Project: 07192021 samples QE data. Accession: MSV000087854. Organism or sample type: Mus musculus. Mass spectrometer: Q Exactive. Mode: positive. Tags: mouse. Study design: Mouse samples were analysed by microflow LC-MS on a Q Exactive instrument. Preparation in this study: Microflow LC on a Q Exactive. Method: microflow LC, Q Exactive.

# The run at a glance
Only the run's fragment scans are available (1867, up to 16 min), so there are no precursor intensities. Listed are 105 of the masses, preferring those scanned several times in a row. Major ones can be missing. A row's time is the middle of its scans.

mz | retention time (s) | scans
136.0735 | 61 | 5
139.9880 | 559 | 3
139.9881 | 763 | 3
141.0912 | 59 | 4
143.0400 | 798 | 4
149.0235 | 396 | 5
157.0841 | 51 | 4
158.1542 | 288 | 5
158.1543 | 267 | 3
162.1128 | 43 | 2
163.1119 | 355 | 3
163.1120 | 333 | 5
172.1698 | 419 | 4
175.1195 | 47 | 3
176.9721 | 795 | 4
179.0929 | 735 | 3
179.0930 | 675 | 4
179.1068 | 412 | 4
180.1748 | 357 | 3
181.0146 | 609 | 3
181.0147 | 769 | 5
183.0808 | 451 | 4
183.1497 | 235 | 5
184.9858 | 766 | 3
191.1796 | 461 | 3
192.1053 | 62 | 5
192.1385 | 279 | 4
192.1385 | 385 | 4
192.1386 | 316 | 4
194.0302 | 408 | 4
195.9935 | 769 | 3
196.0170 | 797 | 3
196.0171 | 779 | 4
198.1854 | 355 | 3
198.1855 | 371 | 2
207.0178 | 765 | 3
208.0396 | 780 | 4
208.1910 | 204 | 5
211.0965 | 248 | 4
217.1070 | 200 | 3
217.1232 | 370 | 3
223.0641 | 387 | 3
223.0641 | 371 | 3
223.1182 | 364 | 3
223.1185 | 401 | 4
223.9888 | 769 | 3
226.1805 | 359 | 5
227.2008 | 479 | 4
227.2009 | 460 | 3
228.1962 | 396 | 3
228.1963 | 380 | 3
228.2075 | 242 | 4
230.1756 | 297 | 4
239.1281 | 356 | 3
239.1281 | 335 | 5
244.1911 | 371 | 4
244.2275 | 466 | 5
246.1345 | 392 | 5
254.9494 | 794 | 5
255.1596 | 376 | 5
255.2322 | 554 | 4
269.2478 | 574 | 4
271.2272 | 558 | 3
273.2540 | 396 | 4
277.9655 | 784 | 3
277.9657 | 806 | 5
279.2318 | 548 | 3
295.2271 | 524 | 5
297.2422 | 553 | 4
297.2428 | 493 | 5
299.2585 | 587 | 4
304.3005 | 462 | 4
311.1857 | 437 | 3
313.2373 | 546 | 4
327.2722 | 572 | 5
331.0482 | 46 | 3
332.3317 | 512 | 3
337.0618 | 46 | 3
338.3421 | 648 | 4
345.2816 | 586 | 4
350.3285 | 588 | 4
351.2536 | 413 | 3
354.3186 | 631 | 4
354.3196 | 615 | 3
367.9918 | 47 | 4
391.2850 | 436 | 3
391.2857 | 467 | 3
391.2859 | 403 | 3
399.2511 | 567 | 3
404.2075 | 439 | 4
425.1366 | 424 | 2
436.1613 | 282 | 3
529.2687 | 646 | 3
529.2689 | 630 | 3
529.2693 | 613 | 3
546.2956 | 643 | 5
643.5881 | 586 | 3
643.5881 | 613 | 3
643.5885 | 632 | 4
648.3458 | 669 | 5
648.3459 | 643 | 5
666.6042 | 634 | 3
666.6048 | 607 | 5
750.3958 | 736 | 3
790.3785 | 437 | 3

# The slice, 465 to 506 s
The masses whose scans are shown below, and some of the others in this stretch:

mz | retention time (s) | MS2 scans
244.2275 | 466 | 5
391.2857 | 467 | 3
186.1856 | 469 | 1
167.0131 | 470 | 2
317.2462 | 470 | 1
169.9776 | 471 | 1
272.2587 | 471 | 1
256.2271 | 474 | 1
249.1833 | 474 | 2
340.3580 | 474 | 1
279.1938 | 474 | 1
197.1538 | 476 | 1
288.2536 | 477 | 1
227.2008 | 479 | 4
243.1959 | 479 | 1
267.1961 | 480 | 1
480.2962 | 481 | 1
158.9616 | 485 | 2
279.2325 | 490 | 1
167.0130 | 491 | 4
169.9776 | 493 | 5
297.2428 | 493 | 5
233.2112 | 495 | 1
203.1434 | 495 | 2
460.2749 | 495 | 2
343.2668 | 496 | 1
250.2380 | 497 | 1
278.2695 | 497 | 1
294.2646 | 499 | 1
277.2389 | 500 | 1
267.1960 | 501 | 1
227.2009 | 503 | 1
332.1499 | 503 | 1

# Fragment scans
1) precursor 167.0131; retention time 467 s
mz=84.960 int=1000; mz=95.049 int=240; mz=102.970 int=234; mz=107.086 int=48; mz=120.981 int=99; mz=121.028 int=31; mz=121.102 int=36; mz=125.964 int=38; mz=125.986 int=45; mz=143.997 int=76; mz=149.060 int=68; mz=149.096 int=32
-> Likely inorganic or metal-containing ion.

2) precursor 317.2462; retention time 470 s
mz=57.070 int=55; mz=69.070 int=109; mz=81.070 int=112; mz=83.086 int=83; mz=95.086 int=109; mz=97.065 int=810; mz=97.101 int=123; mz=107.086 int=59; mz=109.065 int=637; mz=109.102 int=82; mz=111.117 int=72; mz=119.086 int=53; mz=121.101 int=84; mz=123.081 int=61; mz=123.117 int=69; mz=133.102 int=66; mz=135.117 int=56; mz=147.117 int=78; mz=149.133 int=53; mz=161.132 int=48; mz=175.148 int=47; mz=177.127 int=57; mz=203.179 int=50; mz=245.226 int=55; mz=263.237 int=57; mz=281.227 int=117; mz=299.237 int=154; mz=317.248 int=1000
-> [M+H]+ of C21H32O2; best candidate, uncertain: 20-hydroxypregn-4-en-3-one, CC(O)C1CCC2C3CCC4=CC(=O)CCC4(C)C3CCC12C. Class: Steroids and steroid derivatives.
Assigned peaks: 57.070 C4H9+; 69.070 C5H9+; 81.070 C6H9+; 83.086 C6H11+; 95.086 C7H11+; 97.065 C6H9O+; 97.101 C7H13+; 107.086 C8H11+; 109.065 C7H9O+; 109.102 C8H13+; 111.117 C8H15+; 119.086 C9H11+ (loss of C12H22O2); 121.101 C9H13+ (loss of C12H20O2); 123.081 C8H11O+ (loss of C13H22O); 123.117 C9H15+ (loss of C12H18O2); 133.102 C10H13+ (loss of C11H20O2); 135.117 C10H15+ (loss of C11H18O2); 147.117 C11H15+ (loss of C10H18O2); 149.133 C11H17+ (loss of C10H16O2); 161.132 C12H17+ (loss of C9H16O2); 175.148 C13H19+ (loss of C8H14O2); 177.127 C12H17O+ (loss of C9H16O); 203.179 C15H23+ (loss of C6H10O2); 245.226 C18H29+ (loss of C3H4O2); 263.237 C18H31O+ (loss of C3H2O); 281.227 C21H29+ (loss of 2 H2O); 299.237 C21H31O+ (loss of H2O); 317.248 C21H33O2+ precursor
Candidates for C21H32O2 [M+H]+, with the chance of each: 0.55 20-hydroxypregn-4-en-3-one, CC(O)C1CCC2C3CCC4=CC(=O)CCC4(C)C3CCC12C; 0.07 Calusterone, CC1CC2=CC(=O)CCC2(C)C2CCC3(C)C(CCC3(C)O)C12; 0.04 CC1CC2=CC(=O)CCC2(C)C2CCC3(C)C(O)CCC3C12C; 0.34 other

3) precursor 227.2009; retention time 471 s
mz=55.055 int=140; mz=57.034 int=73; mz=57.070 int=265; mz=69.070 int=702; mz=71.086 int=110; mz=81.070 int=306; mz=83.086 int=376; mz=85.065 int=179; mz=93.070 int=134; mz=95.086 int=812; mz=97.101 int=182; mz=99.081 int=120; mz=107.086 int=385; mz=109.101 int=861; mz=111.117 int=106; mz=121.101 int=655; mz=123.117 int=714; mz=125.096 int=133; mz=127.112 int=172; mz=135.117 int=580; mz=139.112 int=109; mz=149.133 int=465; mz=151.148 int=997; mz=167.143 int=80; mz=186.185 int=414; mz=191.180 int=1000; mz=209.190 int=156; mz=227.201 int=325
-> The ion is C14H27O2+.
Assigned peaks: 55.055 C4H7+ (loss of C10H20O2); 57.034 C3H5O+ (loss of C11H22O); 57.070 C4H9+ (loss of C10H18O2); 69.070 C5H9+ (loss of C9H18O2); 71.086 C5H11+ (loss of C9H16O2); 81.070 C6H9+ (loss of C8H18O2); 83.086 C6H11+ (loss of C8H16O2); 85.065 C5H9O+ (loss of C9H18O); 93.070 C7H9+; 95.086 C7H11+ (loss of C7H16O2); 97.101 C7H13+ (loss of C7H14O2); 99.081 C6H11O+ (loss of C8H16O); 107.086 C8H11+; 109.101 C8H13+ (loss of C6H14O2); 111.117 C8H15+ (loss of C6H12O2); 121.101 C9H13+; 123.117 C9H15+ (loss of C5H12O2); 125.096 C8H13O+ (loss of C6H14O); 127.112 C8H15O+ (loss of C6H12O); 139.112 C9H15O+ (loss of C5H12O); 149.133 C11H17+; 151.148 C11H19+ (loss of C3H8O2); 167.143 C11H19O+ (loss of C3H8O); 191.180 C14H23+ (loss of 2 H2O); 209.190 C14H25O+ (loss of H2O); 227.201 C14H27O2+ precursor

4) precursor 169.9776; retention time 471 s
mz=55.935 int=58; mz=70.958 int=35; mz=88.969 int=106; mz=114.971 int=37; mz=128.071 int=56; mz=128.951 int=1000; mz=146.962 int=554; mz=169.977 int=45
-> Likely inorganic or metal-containing ion.

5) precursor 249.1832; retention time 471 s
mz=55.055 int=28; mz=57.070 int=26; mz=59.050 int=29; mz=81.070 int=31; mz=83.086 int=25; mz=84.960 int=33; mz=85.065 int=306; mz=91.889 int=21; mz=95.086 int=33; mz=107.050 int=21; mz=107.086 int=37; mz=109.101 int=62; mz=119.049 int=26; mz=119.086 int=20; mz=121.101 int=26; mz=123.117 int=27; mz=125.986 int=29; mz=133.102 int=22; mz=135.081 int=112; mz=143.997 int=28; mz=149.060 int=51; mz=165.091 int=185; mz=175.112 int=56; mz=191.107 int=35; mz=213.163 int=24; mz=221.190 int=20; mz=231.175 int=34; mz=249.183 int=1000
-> Tentative composition C14H26NaO2+. Another ion of the same compound would help confirm this.

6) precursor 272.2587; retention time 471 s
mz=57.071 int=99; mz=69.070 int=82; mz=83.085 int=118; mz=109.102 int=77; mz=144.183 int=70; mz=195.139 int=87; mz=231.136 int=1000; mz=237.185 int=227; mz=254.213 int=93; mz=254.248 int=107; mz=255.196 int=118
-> The ion is C16H34NO2+. Some main peaks are unassigned, so the spectrum may be mixed.

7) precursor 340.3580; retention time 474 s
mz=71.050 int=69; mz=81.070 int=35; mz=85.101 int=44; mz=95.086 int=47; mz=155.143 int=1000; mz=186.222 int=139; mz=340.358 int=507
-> The ion is C22H46NO+.
Assigned peaks: 71.050 C4H7O+; 85.101 C6H13+; 95.086 C7H11+; 155.143 C10H19O+ (loss of C12H27N); 186.222 C12H28N+ (loss of C10H18O); 340.358 C22H46NO+ precursor

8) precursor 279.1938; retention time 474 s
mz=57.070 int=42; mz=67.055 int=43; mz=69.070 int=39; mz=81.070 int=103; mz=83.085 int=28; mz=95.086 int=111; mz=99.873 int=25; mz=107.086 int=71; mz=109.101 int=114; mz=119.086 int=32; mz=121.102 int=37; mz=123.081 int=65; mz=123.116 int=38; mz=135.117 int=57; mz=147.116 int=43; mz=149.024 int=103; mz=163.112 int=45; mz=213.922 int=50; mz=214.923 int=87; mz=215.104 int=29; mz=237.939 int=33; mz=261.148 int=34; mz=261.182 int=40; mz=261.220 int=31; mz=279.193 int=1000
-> Mass differences fit H2O to 261.182. Fragments with one fitting formula: 163.112 C11H15O+, 147.116 C11H15+, 135.117 C10H15+, 123.116 C9H15+, 123.081 C8H11O+, 109.101 C8H13+, 107.086 C8H11+, 95.086 C7H11+, 83.085 C6H11+, 81.070 C6H9+, 69.070 C5H9+, 67.055 C5H7+, 57.070 C4H9+. Tentative formulas, best first: C15H28NaO3+ 0.11.

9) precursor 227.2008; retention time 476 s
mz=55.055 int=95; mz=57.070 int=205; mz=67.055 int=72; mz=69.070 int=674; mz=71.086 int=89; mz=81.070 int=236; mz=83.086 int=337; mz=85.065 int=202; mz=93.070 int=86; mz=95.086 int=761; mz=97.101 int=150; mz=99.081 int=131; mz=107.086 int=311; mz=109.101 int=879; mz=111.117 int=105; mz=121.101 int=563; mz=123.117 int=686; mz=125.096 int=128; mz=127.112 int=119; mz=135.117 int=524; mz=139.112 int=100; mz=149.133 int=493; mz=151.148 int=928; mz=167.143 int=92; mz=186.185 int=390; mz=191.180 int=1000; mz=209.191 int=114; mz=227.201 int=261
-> The ion is C14H27O2+.
Assigned peaks: 55.055 C4H7+ (loss of C10H20O2); 57.070 C4H9+ (loss of C10H18O2); 67.055 C5H7+ (loss of C9H20O2); 69.070 C5H9+ (loss of C9H18O2); 71.086 C5H11+ (loss of C9H16O2); 81.070 C6H9+ (loss of C8H18O2); 83.086 C6H11+ (loss of C8H16O2); 85.065 C5H9O+ (loss of C9H18O); 93.070 C7H9+; 95.086 C7H11+ (loss of C7H16O2); 97.101 C7H13+ (loss of C7H14O2); 99.081 C6H11O+ (loss of C8H16O); 107.086 C8H11+; 109.101 C8H13+ (loss of C6H14O2); 111.117 C8H15+ (loss of C6H12O2); 121.101 C9H13+; 123.117 C9H15+ (loss of C5H12O2); 125.096 C8H13O+ (loss of C6H14O); 127.112 C8H15O+ (loss of C6H12O); 139.112 C9H15O+ (loss of C5H12O); 149.133 C11H17+; 151.148 C11H19+ (loss of C3H8O2); 167.143 C11H19O+ (loss of C3H8O); 191.180 C14H23+ (loss of 2 H2O); 209.191 C14H25O+ (loss of H2O); 227.201 C14H27O2+ precursor

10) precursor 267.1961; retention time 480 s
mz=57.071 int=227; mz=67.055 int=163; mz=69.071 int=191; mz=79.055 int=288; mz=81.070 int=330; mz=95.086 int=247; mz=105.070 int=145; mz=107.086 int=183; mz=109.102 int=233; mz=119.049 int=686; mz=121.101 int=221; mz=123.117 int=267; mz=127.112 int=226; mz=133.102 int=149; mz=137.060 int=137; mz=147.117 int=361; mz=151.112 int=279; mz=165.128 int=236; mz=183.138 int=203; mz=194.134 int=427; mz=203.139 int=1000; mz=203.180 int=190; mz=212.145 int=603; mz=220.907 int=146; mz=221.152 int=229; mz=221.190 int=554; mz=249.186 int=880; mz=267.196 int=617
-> Tentative composition C16H27O3+. This spectrum alone may not be enough to confirm it.
Assigned peaks: 57.071 C4H9+; 67.055 C5H7+; 69.071 C5H9+ (loss of C11H18O3); 79.055 C6H7+ (loss of C10H20O3); 81.070 C6H9+ (loss of C10H18O3); 95.086 C7H11+ (loss of C9H16O3); 105.070 C8H9+ (loss of C8H18O3); 107.086 C8H11+ (loss of C8H16O3); 109.102 C8H13+ (loss of C8H14O3); 119.049 C8H7O+; 121.101 C9H13+ (loss of C7H14O3); 123.117 C9H15+ (loss of C7H12O3); 127.112 C8H15O+ (loss of C8H12O2); 133.102 C10H13+ (loss of C6H14O3); 137.060 C8H9O2+ (loss of C8H18O); 147.117 C11H15+ (loss of C5H12O3); 151.112 C10H15O+ (loss of C6H12O2); 165.128 C11H17O+ (loss of C5H10O2); 183.138 C11H19O2+ (loss of C5H8O); 203.180 C15H23+ (loss of CH2O2 + H2O); 221.190 C15H25O+ (loss of CH2O2); 249.186 C16H25O2+ (loss of H2O); 267.196 C16H27O3+ precursor

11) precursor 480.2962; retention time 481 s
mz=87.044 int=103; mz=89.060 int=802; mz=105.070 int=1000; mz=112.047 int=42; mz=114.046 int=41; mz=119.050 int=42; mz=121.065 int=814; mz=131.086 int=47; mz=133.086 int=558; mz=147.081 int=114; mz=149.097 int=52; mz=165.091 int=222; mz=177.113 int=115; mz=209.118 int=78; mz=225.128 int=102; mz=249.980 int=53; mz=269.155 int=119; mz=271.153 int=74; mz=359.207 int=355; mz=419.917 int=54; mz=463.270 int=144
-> Likely formula C26H38O7 ([M+NH4]+, ion C26H42NO7+).
Assigned peaks: 87.044 C4H7O2+; 105.070 C8H9+; 119.050 C8H7O+; 121.065 C8H9O+; 131.086 C10H11+; 147.081 C10H11O+; 149.097 C10H13O+; 165.091 C10H13O2+; 209.118 C12H17O3+; 225.128 C16H17O+; 271.153 C14H23O5+; 359.207 C18H31O7+ (loss of C8H11N); 463.270 C26H39O7+ (loss of NH3)

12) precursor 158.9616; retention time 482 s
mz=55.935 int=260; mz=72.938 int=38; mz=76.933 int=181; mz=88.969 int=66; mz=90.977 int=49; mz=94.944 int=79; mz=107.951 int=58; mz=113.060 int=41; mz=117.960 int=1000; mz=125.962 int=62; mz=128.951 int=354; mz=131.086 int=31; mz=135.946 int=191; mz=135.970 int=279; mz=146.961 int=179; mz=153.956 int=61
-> Likely salt cluster ion.

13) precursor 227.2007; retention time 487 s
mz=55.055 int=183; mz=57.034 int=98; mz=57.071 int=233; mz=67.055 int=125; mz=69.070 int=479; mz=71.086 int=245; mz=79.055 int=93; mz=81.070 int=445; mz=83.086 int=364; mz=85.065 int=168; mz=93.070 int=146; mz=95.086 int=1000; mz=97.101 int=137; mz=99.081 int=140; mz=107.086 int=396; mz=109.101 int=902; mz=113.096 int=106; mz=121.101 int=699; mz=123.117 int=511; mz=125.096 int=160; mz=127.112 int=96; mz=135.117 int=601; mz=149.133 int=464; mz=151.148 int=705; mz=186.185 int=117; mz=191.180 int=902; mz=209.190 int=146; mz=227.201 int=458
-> Likely formula C14H26O2 ([M+H]+, ion C14H27O2+).
Assigned peaks: 55.055 C4H7+ (loss of C10H20O2); 57.034 C3H5O+ (loss of C11H22O); 57.071 C4H9+ (loss of C10H18O2); 67.055 C5H7+ (loss of C9H20O2); 69.070 C5H9+ (loss of C9H18O2); 71.086 C5H11+ (loss of C9H16O2); 79.055 C6H7+; 81.070 C6H9+ (loss of C8H18O2); 83.086 C6H11+ (loss of C8H16O2); 85.065 C5H9O+ (loss of C9H18O); 93.070 C7H9+; 95.086 C7H11+ (loss of C7H16O2); 97.101 C7H13+ (loss of C7H14O2); 99.081 C6H11O+ (loss of C8H16O); 107.086 C8H11+; 109.101 C8H13+ (loss of C6H14O2); 113.096 C7H13O+ (loss of C7H14O); 121.101 C9H13+; 123.117 C9H15+ (loss of C5H12O2); 125.096 C8H13O+ (loss of C6H14O); 127.112 C8H15O+ (loss of C6H12O); 149.133 C11H17+; 151.148 C11H19+ (loss of C3H8O2); 191.180 C14H23+ (loss of 2 H2O); 209.190 C14H25O+ (loss of H2O); 227.201 C14H27O2+ precursor

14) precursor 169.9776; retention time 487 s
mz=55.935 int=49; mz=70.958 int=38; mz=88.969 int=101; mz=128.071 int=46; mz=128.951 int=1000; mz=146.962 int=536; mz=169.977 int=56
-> Likely inorganic or metal-containing ion.

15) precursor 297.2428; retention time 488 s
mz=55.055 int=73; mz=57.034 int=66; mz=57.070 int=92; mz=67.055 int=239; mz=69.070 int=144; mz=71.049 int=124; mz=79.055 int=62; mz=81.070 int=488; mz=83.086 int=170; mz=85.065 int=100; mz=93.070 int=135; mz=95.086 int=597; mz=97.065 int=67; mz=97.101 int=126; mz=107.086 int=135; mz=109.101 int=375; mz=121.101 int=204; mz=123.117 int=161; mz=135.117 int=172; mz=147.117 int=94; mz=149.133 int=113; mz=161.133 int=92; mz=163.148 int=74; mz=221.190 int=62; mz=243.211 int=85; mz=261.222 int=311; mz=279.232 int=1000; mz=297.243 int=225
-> The ion is C18H33O3+.
Assigned peaks: 55.055 C4H7+; 57.034 C3H5O+; 57.070 C4H9+; 67.055 C5H7+; 69.070 C5H9+; 71.049 C4H7O+; 79.055 C6H7+; 81.070 C6H9+; 83.086 C6H11+; 85.065 C5H9O+; 93.070 C7H9+; 95.086 C7H11+; 97.065 C6H9O+; 97.101 C7H13+; 107.086 C8H11+ (loss of C10H22O3); 109.101 C8H13+ (loss of C10H20O3); 121.101 C9H13+ (loss of C9H20O3); 123.117 C9H15+ (loss of C9H18O3); 135.117 C10H15+ (loss of C8H18O3); 147.117 C11H15+; 149.133 C11H17+ (loss of C7H16O3); 161.133 C12H17+; 163.148 C12H19+ (loss of C6H14O3); 221.190 C15H25O+ (loss of C3H8O2); 243.211 C18H27+ (loss of 3 H2O); 261.222 C18H29O+ (loss of 2 H2O); 279.232 C18H31O2+ (loss of H2O); 297.243 C18H33O3+ precursor

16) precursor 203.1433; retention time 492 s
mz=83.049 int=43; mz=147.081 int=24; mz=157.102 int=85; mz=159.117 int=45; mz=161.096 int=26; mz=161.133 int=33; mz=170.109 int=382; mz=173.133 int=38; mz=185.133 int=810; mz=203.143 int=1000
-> The ion is C14H19O+.
Assigned peaks: 83.049 C5H7O+ (loss of C9H12); 157.102 C12H13+ (loss of C2H6O); 159.117 C12H15+ (loss of C2H4O); 161.133 C12H17+ (loss of C2H2O); 170.109 C13H14+•; 173.133 C13H17+ (loss of CH2O); 185.133 C14H17+ (loss of H2O); 203.143 C14H19O+ precursor

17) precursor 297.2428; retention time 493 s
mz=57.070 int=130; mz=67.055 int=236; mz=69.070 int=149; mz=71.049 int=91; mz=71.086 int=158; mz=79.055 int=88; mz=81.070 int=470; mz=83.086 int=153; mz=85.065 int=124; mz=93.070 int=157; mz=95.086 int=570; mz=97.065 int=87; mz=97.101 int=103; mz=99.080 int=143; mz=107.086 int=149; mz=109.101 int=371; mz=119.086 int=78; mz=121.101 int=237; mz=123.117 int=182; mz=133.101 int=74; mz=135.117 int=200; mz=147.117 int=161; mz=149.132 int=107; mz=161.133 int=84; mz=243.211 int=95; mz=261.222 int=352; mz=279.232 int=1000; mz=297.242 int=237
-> The ion is C18H33O3+.
Assigned peaks: 57.070 C4H9+; 67.055 C5H7+; 69.070 C5H9+; 71.049 C4H7O+; 71.086 C5H11+; 79.055 C6H7+; 81.070 C6H9+; 83.086 C6H11+; 85.065 C5H9O+; 93.070 C7H9+; 95.086 C7H11+; 97.065 C6H9O+; 97.101 C7H13+; 99.080 C6H11O+ (loss of C12H22O2); 107.086 C8H11+ (loss of C10H22O3); 109.101 C8H13+ (loss of C10H20O3); 119.086 C9H11+; 121.101 C9H13+ (loss of C9H20O3); 123.117 C9H15+ (loss of C9H18O3); 133.101 C10H13+; 135.117 C10H15+ (loss of C8H18O3); 147.117 C11H15+; 149.132 C11H17+ (loss of C7H16O3); 161.133 C12H17+; 243.211 C18H27+ (loss of 3 H2O); 261.222 C18H29O+ (loss of 2 H2O); 279.232 C18H31O2+ (loss of H2O); 297.242 C18H33O3+ precursor

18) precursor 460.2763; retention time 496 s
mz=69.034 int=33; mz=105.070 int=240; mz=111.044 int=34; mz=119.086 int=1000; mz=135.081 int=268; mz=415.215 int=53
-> Tentative formulas, best first: C19H42NO11+ 0.51. The first would be C19H38O11 as [M+NH4]+. Assuming C19H42NO11+: peaks explained: 135.081 C9H11O+, 119.086 C9H11+, 105.070 C8H9+.

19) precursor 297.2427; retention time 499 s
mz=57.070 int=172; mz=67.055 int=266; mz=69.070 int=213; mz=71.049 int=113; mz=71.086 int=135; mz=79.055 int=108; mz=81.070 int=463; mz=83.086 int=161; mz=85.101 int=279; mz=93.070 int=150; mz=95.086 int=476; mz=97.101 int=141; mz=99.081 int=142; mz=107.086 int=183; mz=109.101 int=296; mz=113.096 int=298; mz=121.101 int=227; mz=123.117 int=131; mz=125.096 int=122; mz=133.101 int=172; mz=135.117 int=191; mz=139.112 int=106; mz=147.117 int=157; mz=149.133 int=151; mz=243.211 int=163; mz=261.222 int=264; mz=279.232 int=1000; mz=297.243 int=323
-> The ion is C18H33O3+.
Assigned peaks: 57.070 C4H9+; 67.055 C5H7+; 69.070 C5H9+; 71.049 C4H7O+; 71.086 C5H11+; 79.055 C6H7+; 81.070 C6H9+; 83.086 C6H11+; 85.101 C6H13+; 93.070 C7H9+; 95.086 C7H11+; 97.101 C7H13+; 99.081 C6H11O+ (loss of C12H22O2); 107.086 C8H11+ (loss of C10H22O3); 109.101 C8H13+ (loss of C10H20O3); 113.096 C7H13O+ (loss of C11H20O2); 121.101 C9H13+ (loss of C9H20O3); 123.117 C9H15+ (loss of C9H18O3); 125.096 C8H13O+ (loss of C10H20O2); 133.101 C10H13+; 135.117 C10H15+ (loss of C8H18O3); 139.112 C9H15O+ (loss of C9H18O2); 147.117 C11H15+; 149.133 C11H17+ (loss of C7H16O3); 243.211 C18H27+ (loss of 3 H2O); 261.222 C18H29O+ (loss of 2 H2O); 279.232 C18H31O2+ (loss of H2O); 297.243 C18H33O3+ precursor

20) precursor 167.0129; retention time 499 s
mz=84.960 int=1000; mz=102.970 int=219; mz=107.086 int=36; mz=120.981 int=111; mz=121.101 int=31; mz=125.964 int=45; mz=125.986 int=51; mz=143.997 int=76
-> Likely inorganic or metal-containing ion.

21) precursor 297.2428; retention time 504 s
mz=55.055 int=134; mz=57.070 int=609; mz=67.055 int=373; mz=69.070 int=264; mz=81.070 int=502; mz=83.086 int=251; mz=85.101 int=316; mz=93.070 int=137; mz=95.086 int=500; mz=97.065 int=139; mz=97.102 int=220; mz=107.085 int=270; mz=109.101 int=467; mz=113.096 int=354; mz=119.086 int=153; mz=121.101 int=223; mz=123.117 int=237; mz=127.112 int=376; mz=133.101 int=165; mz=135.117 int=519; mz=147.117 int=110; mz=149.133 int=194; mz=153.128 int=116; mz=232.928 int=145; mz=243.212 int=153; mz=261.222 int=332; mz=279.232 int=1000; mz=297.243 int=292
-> The ion is C18H33O3+.
Assigned peaks: 55.055 C4H7+; 57.070 C4H9+; 67.055 C5H7+; 69.070 C5H9+; 81.070 C6H9+; 83.086 C6H11+; 85.101 C6H13+; 93.070 C7H9+; 95.086 C7H11+; 97.065 C6H9O+; 97.102 C7H13+; 107.085 C8H11+ (loss of C10H22O3); 109.101 C8H13+ (loss of C10H20O3); 113.096 C7H13O+ (loss of C11H20O2); 119.086 C9H11+; 121.101 C9H13+ (loss of C9H20O3); 123.117 C9H15+ (loss of C9H18O3); 127.112 C8H15O+ (loss of C10H18O2); 133.101 C10H13+; 135.117 C10H15+ (loss of C8H18O3); 147.117 C11H15+; 149.133 C11H17+ (loss of C7H16O3); 153.128 C10H17O+ (loss of C8H16O2); 243.212 C18H27+ (loss of 3 H2O); 261.222 C18H29O+ (loss of 2 H2O); 279.232 C18H31O2+ (loss of H2O); 297.243 C18H33O3+ precursor

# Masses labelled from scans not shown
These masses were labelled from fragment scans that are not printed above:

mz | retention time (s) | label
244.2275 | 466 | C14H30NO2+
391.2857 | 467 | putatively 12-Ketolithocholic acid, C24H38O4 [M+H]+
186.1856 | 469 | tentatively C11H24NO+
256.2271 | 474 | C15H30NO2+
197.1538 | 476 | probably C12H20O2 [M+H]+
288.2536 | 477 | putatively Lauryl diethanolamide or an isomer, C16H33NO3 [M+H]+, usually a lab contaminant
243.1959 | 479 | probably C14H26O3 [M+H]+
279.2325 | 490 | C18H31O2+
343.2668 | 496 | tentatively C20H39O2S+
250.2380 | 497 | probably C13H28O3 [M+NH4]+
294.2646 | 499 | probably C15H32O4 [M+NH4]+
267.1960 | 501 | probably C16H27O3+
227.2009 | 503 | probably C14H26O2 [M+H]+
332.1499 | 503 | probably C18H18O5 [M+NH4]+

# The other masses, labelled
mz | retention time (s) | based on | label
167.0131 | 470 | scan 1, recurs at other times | probably an inorganic or metal-containing ion (perhaps background, or a peak's tail)
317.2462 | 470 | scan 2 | tentatively 20-hydroxypregn-4-en-3-one, C21H32O2 [M+H]+
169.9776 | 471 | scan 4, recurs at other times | probably an inorganic or metal-containing ion (perhaps background, or a peak's tail)
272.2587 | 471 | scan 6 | probably C16H34NO2+ (the spectrum may be mixed)
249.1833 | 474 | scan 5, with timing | probably [M+Na]+ of the molecule that gives 227.2008 (C14H26O2)
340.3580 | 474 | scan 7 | C22H46NO+
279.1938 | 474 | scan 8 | no label
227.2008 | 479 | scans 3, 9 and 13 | probably C14H26O2 [M+H]+
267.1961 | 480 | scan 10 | tentatively C16H27O3+
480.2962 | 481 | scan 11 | probably C26H38O7 [M+NH4]+
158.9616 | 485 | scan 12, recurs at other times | probably a salt cluster ion (perhaps background, or a peak's tail)
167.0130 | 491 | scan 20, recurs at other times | probably an inorganic or metal-containing ion (perhaps background, or a peak's tail)
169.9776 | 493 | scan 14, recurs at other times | probably an inorganic or metal-containing ion (perhaps background, or a peak's tail)
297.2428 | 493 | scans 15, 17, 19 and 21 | C18H33O3+
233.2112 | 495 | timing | probably [M+H]+ of the molecule that gives 250.2380 (C13H28O3)
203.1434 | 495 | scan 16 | C14H19O+
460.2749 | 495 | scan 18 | no label
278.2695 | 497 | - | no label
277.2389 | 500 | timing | probably [M+H]+ of the molecule that gives 294.2646 (C15H32O4)

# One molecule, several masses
- At 479 s, 2 masses probably come from one molecule, C14H26O2: 227.2008 [M+H]+ and 249.1833 [M+Na]+.
- At 497 s, 2 masses probably come from one molecule, C13H28O3: 250.2380 [M+NH4]+ and 233.2112 [M+H]+.
- At 499 s, 2 masses probably come from one molecule, C15H32O4: 294.2646 [M+NH4]+ and 277.2389 [M+H]+.